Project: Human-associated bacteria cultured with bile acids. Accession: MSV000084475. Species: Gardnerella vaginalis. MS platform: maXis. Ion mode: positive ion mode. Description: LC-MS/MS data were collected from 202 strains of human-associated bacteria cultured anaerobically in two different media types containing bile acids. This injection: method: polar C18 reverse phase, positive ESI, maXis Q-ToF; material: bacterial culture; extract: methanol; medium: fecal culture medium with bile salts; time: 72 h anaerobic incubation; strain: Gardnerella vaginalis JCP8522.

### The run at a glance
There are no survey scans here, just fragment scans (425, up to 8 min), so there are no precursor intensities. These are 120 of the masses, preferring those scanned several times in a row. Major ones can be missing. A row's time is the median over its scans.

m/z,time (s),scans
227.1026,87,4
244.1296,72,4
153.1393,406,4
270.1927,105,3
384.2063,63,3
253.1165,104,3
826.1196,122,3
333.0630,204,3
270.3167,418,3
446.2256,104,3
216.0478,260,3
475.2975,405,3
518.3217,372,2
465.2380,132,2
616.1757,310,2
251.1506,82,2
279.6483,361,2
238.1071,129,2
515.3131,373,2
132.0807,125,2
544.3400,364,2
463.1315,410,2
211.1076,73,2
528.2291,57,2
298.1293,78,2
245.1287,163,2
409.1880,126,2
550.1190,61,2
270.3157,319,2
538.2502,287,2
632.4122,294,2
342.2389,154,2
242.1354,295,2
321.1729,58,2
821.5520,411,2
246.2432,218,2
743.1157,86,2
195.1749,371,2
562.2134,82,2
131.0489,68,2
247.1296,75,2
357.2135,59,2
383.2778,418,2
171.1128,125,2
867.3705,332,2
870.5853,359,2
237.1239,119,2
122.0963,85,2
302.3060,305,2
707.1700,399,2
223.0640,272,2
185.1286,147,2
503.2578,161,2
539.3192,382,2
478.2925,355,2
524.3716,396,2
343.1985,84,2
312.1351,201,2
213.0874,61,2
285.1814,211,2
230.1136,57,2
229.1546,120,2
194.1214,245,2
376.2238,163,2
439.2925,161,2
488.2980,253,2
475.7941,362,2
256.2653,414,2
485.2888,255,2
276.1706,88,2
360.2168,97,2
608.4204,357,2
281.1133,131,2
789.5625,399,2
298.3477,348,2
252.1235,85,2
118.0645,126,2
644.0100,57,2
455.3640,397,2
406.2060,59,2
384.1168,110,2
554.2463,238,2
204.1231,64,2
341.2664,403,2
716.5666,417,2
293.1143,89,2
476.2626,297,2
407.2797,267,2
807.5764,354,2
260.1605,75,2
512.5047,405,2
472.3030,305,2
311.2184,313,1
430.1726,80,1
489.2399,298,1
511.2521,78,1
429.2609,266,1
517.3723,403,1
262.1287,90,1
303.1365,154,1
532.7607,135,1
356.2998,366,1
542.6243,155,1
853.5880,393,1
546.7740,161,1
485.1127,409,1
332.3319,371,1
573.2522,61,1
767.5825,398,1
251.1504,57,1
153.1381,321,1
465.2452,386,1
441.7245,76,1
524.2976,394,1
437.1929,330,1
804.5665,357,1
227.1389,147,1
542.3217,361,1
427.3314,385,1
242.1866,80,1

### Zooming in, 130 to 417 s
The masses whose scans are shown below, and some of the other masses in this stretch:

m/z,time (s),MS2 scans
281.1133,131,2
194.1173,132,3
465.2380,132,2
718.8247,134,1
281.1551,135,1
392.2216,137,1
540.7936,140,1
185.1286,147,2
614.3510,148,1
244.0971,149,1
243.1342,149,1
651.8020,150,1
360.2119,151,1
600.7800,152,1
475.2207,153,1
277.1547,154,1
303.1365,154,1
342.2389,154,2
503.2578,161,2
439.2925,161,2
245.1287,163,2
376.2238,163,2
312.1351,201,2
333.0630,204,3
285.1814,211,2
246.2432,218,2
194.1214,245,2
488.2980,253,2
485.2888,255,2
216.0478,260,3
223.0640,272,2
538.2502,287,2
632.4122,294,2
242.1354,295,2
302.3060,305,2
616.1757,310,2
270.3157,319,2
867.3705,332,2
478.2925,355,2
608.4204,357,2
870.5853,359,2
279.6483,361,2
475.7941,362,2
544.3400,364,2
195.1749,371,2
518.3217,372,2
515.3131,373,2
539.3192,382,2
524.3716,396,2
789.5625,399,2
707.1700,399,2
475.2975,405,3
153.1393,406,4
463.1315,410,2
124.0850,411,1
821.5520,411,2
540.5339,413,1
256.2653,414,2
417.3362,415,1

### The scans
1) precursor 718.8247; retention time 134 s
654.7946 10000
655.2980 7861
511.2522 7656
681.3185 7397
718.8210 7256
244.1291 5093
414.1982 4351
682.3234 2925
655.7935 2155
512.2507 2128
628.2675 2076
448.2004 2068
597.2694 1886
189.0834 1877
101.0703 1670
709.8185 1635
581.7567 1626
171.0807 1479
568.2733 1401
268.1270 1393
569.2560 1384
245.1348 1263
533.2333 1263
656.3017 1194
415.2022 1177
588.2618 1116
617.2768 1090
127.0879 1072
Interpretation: Low-mass fragments fit 101.0703 C4H9N2O+. No confident formula. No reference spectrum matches.

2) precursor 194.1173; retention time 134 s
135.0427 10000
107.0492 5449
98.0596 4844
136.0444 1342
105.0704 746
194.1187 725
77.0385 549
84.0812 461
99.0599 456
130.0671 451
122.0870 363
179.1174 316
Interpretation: Composition C11H16NO2+; not identified further. A better scan would help confirm this.

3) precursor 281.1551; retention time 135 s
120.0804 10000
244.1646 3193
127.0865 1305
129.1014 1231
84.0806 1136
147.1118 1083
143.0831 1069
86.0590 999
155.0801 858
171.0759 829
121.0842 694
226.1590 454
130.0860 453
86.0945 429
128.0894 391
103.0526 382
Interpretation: No confident formula. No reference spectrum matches.

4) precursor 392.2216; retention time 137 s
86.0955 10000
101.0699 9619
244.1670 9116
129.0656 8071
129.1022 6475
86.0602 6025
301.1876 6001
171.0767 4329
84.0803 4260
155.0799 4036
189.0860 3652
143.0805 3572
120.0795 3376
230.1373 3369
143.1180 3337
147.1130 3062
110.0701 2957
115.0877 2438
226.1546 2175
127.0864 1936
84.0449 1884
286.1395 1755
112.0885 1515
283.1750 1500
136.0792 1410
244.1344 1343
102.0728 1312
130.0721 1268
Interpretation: Low-mass fragments fit 143.1180 C7H15N2O+, 129.0656 C5H9N2O2+, 86.0955 C5H12N+, 86.0602 C4H8NO+, 84.0803 C5H10N+, 84.0449 C4H6NO+. Possible markers: 86.0955 (leucine or isoleucine immonium), 84.0803 (lysine or pipecolate immonium), 84.0449 (glutamate or glutamine fragment). No confident formula. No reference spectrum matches.

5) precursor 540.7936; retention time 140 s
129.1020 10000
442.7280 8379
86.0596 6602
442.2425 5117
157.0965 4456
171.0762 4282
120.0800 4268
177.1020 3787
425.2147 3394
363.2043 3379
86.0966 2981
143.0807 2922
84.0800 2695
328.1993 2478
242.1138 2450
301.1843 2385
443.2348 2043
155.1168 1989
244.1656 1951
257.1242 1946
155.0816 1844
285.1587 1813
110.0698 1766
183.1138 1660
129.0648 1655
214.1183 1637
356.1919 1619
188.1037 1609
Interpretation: Low-mass fragments fit 171.0762 C7H11N2O3+, 143.0807 C6H11N2O2+, 120.0800 C8H10N+, 86.0966 C5H12N+, 86.0596 C4H8NO+, 84.0800 C5H10N+. Possible markers: 120.0800 (phenylalanine immonium), 86.0966 (leucine or isoleucine immonium), 84.0800 (lysine or pipecolate immonium). No confident formula. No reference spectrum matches.

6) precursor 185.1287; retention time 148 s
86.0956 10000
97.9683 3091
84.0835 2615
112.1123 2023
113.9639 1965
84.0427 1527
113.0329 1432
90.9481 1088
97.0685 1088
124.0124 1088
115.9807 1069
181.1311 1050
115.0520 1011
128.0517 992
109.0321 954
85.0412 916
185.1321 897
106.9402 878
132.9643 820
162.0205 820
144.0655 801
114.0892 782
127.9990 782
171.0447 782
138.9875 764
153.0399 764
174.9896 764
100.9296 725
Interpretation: Tentative composition C9H17N2O2+. Some main peaks are unassigned, so the spectrum may be mixed.

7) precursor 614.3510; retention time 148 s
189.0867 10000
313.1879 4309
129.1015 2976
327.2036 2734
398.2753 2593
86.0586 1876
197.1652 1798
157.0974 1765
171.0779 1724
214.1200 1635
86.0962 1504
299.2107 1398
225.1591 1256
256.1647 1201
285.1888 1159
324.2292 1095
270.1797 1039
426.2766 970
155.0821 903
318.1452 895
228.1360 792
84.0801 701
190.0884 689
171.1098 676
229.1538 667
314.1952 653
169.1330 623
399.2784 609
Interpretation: C27H48N7O9+; most likely C27H47N7O9 as [M+H]+. No structure assigned.
Assigned peaks:
  426.2766: C25H36N3O3+
  327.2036: C15H27N4O4+
  324.2292: C17H30N3O3+
  313.1879: C14H25N4O4+
  299.2107: C19H27N2O+
  285.1888: C8H25N6O5+
  256.1647: C12H22N3O3+
  229.1538: C11H21N2O3+
  225.1591: C12H21N2O2+
  197.1652: C11H21N2O+
  189.0867: C7H13N2O4+
  169.1330: C9H17N2O+
  157.0974: C7H13N2O2+
  155.0821: C7H11N2O2+
  129.1015: C6H13N2O+
  86.0962: C5H12N+
  84.0801: C5H10N+

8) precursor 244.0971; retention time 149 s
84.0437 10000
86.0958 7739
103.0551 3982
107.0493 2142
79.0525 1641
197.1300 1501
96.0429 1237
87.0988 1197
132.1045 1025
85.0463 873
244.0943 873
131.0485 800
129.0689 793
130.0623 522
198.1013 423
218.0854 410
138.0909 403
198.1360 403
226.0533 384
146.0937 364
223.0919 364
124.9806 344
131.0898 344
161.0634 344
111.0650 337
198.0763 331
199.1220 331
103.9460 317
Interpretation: Tentative composition C14H14NO3+. Another ion of the same compound would help confirm this.
Assigned peaks:
  244.0943: precursor
  131.0485: C9H7O+ loss of C5H7NO2
  129.0689: C10H9+ loss of C4H5NO3
  107.0493: C7H7O+ loss of C7H7NO2
  103.0551: C8H7+ loss of C6H7NO3
  84.0437: C4H6NO+ loss of C10H8O2

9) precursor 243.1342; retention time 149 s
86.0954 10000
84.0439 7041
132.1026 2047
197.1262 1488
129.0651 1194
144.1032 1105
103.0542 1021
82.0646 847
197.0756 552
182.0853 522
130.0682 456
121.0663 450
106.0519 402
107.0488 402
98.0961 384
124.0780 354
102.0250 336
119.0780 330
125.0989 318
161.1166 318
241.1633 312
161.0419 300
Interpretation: Composition C11H19N2O4+; not identified further. A better scan would help confirm this.

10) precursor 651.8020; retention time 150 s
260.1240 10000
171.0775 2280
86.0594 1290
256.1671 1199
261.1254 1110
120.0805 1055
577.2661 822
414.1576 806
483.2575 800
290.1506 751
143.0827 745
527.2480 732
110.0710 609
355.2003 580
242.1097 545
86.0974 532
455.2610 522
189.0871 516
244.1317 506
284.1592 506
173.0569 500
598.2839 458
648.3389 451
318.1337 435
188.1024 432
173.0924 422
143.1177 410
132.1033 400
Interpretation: Low-mass fragments fit 120.0805 C8H10N+, 110.0710 C5H8N3+, 86.0594 C4H8NO+. No confident formula. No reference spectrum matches.

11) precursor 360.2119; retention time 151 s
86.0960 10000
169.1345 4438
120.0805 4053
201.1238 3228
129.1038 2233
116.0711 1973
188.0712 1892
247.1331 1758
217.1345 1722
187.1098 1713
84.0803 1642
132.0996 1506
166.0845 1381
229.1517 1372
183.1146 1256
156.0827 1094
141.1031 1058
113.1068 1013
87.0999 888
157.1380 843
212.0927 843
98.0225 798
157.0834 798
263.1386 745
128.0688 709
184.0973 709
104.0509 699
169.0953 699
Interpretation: Tentative composition C16H30N3O6+.
Ranked candidates for C16H29N3O6 [M+H]+:
  Leu-Asp-Ile, CCC(C)C(NC(=O)C(CC(=O)O)NC(=O)C(N)CC(C)C)C(=O)O (15%)
  Asp-Ile-Leu, CCC(C)C(NC(=O)C(N)CC(=O)O)C(=O)NC(CC(C)C)C(=O)O (11%)
  Leu-Asp-Leu, CC(C)CC(N)C(=O)NC(CC(=O)O)C(=O)NC(CC(C)C)C(=O)O (7%)
  Ile-Asp-Ile, CCC(C)C(N)C(=O)NC(CC(=O)O)C(=O)NC(C(=O)O)C(C)CC (5%)
  Asp-Ile-Ile, CCC(C)C(NC(=O)C(NC(=O)C(N)CC(=O)O)C(C)CC)C(=O)O (5%)
  other (57%)
Assigned peaks:
  263.1386: C14H19N2O3+
  247.1331: C15H19O3+
  217.1345: C13H17N2O+
  212.0927: C10H14NO4+ loss of C6H16N2O2
  201.1238: C9H17N2O3+ loss of C7H13NO3
  188.0712: C11H10NO2+
  187.1098: C11H13N3+•
  184.0973: C9H14NO3+ loss of C7H16N2O3
  169.1345: C9H17N2O+ loss of C7H13NO5
  141.1031: C7H13N2O+
  120.0805: C8H10N+
  116.0711: C5H10NO2+
  113.1068: C6H13N2+
  86.0960: C5H12N+
  84.0803: C5H10N+

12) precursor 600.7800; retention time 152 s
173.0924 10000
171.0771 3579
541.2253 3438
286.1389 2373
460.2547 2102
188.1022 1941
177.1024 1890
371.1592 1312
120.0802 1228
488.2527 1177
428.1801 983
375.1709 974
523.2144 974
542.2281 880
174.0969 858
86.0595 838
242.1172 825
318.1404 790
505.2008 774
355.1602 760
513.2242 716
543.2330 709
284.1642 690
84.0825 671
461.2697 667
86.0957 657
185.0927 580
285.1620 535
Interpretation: Low-mass fragments fit 120.0802 C8H10N+, 86.0957 C5H12N+, 86.0595 C4H8NO+. No confident formula. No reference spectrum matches.

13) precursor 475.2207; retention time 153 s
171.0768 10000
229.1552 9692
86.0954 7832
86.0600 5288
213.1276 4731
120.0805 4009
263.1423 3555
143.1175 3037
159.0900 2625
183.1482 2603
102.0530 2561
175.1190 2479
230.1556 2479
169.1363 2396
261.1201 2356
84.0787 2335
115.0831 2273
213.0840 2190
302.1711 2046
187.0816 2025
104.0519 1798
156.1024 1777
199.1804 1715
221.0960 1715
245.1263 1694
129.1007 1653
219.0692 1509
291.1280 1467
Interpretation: C20H35N4O7S+; most likely C20H34N4O7S as [M+H]+. No structure assigned. A better scan would help confirm this.
Ranked candidates for C20H34N4O7S [M+H]+:
  CCC(C)C(NC(=O)C1CCCN1C(=O)C(CCSC)NC(=O)C(N)CC(=O)O)C(=O)O (in silico) (8%)
  CSCCC(NC(=O)C(N)CC(=O)O)C(=O)N1CCCC1C(=O)NC(CC(C)C)C(=O)O (in silico) (3%)
  other (89%)
Assigned peaks:
  302.1711: C13H24N3O5+ loss of C7H11NO2S
  291.1280: C16H21NO2S+•
  261.1201: C9H17N4O5+
  229.1552: C11H21N2O3+
  213.1276: C15H17O+
  199.1804: C11H23N2O+
  187.0816: C6H11N4O3+
  183.1482: C10H19N2O+
  175.1190: C6H15N4O2+
  171.0768: C7H11N2O3+
  156.1024: C8H14NO2+
  143.1175: C7H15N2O+
  120.0805: C8H10N+
  104.0519: C4H10NS+
  86.0600: C4H8NO+

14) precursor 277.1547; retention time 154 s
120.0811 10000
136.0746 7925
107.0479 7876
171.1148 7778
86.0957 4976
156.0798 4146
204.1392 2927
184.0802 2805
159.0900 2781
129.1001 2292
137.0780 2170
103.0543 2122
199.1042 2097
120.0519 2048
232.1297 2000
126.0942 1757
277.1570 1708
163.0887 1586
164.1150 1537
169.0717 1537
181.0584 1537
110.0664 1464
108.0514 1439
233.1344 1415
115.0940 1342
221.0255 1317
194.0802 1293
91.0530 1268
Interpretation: C15H21N2O3+; most likely C15H20N2O3 as [M+H]+. No structure assigned.

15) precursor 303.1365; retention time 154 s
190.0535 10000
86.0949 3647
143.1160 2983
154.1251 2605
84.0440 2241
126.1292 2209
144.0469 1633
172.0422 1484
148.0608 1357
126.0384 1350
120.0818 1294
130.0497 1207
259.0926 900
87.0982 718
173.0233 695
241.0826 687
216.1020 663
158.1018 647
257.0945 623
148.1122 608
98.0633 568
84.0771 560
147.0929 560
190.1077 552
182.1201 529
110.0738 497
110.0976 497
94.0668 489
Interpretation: Tentative composition C13H23N2O4S+. A better scan would help confirm this.
Assigned peaks:
  257.0945: C11H17N2O3S+ loss of C2H6O
  216.1020: C13H14NO2+
  190.1077: C8H16NO4+ loss of C5H7NS
  190.0535: C7H12NO3S+ loss of C6H11NO
  172.0422: C7H10NO2S+ loss of C6H13NO2
  148.1122: C10H14N+ loss of C3H9NO4S
  148.0608: C5H10NO4+ loss of C8H13NS
  144.0469: C6H10NOS+ loss of C7H13NO3
  130.0497: C5H8NO3+ loss of C8H15NOS
  84.0440: C4H6NO+

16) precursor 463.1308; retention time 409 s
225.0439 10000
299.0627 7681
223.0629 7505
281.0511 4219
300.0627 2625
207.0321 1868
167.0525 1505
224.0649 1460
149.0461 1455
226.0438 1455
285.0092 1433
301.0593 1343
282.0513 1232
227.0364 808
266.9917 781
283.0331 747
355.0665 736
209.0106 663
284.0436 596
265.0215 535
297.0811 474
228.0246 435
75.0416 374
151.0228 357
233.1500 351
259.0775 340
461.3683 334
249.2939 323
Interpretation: No confident formula. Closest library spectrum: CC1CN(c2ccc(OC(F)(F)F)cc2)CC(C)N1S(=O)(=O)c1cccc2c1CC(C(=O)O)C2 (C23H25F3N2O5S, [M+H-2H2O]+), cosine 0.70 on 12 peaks; too weak to name it.

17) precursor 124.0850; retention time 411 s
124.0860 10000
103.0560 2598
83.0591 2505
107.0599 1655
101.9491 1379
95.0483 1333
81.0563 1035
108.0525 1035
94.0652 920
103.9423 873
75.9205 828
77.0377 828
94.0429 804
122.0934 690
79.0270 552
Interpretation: Mass differences fit C2H7N to 79.0270. Low-mass fragments fit 107.0599 C6H7N2+, 94.0652 C6H8N+, 77.0377 C6H5+. No confident formula. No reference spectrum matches.

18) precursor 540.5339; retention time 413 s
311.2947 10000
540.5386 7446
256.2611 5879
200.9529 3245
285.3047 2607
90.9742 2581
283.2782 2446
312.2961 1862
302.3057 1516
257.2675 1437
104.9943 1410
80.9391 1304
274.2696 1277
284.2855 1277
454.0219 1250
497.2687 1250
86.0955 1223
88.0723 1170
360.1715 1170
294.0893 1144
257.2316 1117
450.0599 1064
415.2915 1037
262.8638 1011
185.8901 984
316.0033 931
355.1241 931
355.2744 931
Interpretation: Tentative composition C34H70NO3+.

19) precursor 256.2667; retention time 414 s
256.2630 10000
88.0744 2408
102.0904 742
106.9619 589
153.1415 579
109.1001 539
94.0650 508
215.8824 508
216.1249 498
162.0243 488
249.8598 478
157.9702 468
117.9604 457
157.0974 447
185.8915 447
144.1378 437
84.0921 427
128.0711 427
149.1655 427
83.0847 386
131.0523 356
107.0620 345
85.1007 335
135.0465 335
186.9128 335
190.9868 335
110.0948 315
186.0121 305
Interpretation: No confident formula. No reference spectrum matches.

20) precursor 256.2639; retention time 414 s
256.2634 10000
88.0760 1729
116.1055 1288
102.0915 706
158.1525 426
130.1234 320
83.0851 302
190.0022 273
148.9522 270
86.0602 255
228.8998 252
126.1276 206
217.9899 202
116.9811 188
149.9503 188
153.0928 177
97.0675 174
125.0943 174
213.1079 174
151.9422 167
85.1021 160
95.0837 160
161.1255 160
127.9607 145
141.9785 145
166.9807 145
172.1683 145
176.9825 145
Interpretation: C16H34NO+; most likely C16H33NO as [M+H]+. No structure assigned.

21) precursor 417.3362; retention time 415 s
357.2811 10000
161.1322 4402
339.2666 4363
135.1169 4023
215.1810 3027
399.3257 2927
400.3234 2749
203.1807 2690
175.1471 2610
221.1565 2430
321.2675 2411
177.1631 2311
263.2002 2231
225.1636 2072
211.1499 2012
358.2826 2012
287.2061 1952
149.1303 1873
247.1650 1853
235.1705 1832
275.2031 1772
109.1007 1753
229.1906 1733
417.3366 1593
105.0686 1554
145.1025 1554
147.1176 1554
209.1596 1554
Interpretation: Composition C27H45O3+; not identified further.

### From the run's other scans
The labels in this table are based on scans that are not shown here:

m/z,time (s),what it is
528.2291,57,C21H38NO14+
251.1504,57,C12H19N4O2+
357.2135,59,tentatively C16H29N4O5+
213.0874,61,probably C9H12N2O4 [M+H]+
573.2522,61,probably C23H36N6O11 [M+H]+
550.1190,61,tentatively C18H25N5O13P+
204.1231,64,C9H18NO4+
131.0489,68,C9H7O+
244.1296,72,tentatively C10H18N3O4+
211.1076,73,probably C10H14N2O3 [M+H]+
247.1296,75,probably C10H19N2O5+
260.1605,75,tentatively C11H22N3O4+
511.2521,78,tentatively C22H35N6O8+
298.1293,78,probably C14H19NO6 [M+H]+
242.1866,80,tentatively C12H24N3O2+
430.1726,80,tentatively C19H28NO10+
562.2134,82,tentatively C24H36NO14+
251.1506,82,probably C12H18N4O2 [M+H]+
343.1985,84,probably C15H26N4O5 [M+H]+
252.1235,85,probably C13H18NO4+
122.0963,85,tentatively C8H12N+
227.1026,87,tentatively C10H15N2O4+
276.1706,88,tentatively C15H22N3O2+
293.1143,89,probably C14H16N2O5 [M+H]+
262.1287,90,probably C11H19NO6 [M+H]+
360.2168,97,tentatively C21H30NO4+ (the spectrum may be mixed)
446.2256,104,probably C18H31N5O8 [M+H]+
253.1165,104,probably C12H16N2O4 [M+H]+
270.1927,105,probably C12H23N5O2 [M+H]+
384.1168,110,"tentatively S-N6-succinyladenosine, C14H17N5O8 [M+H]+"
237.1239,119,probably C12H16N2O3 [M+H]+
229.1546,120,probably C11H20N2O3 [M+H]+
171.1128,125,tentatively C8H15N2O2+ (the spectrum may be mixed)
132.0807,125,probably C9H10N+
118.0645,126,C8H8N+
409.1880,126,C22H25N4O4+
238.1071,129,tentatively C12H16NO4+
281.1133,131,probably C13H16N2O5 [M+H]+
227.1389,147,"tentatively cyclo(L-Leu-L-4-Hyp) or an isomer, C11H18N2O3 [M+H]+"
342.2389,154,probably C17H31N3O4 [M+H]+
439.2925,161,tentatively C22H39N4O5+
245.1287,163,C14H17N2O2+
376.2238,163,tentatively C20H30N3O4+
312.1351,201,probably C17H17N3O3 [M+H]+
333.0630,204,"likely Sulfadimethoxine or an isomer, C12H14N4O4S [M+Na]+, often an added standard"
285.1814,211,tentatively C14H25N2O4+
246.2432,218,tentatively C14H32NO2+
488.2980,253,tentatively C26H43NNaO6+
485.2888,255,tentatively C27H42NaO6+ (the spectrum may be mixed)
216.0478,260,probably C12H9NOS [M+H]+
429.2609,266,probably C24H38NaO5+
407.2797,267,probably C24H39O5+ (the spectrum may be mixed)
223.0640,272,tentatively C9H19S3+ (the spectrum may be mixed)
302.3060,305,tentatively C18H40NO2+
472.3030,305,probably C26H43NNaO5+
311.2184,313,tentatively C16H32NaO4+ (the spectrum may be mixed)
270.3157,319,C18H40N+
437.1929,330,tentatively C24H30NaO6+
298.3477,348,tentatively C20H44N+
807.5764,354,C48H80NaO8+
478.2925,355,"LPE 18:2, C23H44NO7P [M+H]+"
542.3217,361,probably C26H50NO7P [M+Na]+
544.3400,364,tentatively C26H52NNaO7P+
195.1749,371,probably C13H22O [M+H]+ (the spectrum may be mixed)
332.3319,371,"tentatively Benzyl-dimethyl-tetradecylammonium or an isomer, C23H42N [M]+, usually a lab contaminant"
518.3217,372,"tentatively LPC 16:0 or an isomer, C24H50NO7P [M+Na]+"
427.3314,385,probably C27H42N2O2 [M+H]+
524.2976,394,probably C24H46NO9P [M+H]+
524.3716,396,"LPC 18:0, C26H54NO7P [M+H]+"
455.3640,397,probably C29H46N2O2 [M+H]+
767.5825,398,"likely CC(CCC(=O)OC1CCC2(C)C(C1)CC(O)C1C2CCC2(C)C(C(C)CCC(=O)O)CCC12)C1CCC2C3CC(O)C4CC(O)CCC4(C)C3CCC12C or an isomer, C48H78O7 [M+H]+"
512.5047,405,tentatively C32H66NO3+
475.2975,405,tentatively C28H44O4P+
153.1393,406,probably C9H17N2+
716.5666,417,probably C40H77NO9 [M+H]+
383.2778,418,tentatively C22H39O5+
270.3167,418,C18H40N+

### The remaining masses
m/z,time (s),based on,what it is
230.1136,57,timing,probably [M+NH4]+ of the molecule that gives 213.0874 (C9H12N2O4)
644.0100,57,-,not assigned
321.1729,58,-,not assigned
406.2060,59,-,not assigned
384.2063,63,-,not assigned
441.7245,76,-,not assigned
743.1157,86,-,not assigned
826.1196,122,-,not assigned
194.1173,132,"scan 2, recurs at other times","probably C11H16NO2+ (perhaps background, or a peak's tail)"
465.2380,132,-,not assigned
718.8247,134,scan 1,not assigned
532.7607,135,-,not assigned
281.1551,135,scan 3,not assigned
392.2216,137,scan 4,not assigned
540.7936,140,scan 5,not assigned
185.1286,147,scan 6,tentatively C9H17N2O2+ (the spectrum may be mixed)
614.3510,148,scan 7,probably C27H47N7O9 [M+H]+
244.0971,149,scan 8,tentatively C14H14NO3+
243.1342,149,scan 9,probably C11H19N2O4+
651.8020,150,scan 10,not assigned
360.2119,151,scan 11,tentatively C16H30N3O6+
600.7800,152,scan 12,not assigned
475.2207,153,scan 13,probably C20H34N4O7S [M+H]+
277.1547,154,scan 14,probably C15H20N2O3 [M+H]+
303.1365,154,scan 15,tentatively C13H23N2O4S+
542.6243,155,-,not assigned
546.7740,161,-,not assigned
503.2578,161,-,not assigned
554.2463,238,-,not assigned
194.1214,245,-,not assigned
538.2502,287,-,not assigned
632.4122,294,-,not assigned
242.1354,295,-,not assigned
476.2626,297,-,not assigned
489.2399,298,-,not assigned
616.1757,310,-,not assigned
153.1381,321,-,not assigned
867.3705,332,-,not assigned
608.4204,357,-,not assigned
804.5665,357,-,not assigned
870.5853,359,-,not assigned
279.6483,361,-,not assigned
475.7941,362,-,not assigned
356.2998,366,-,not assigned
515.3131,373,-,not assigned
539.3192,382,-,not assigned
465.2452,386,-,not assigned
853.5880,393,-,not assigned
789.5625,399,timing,probably [M+Na]+ of the molecule that gives 767.5825 (C48H78O7)
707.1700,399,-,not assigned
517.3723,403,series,"likely an ethoxylated polymer, in a series 44.026 Da apart in neutral mass"
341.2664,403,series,"likely an ethoxylated polymer, in a series 44.026 Da apart in neutral mass"
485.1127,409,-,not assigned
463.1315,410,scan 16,not assigned
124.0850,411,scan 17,not assigned
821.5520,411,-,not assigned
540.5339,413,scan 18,tentatively C34H70NO3+
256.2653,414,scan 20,probably C16H33NO [M+H]+
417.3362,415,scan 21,probably C27H45O3+

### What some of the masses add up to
- At 61 s, 2 masses probably come from one molecule, C9H12N2O4: 213.0874 [M+H]+ and 230.1136 [M+NH4]+.
- At 398 s, 2 masses probably come from one molecule, likely CC(CCC(=O)OC1CCC2(C)C(C1)CC(O)C1C2CCC2(C)C(C(C)CCC(=O)O)CCC12)C1CCC2C3CC(O)C4CC(O)CCC4(C)C3CCC12C or an isomer (C48H78O7): 767.5825 [M+H]+ and 789.5625 [M+Na]+.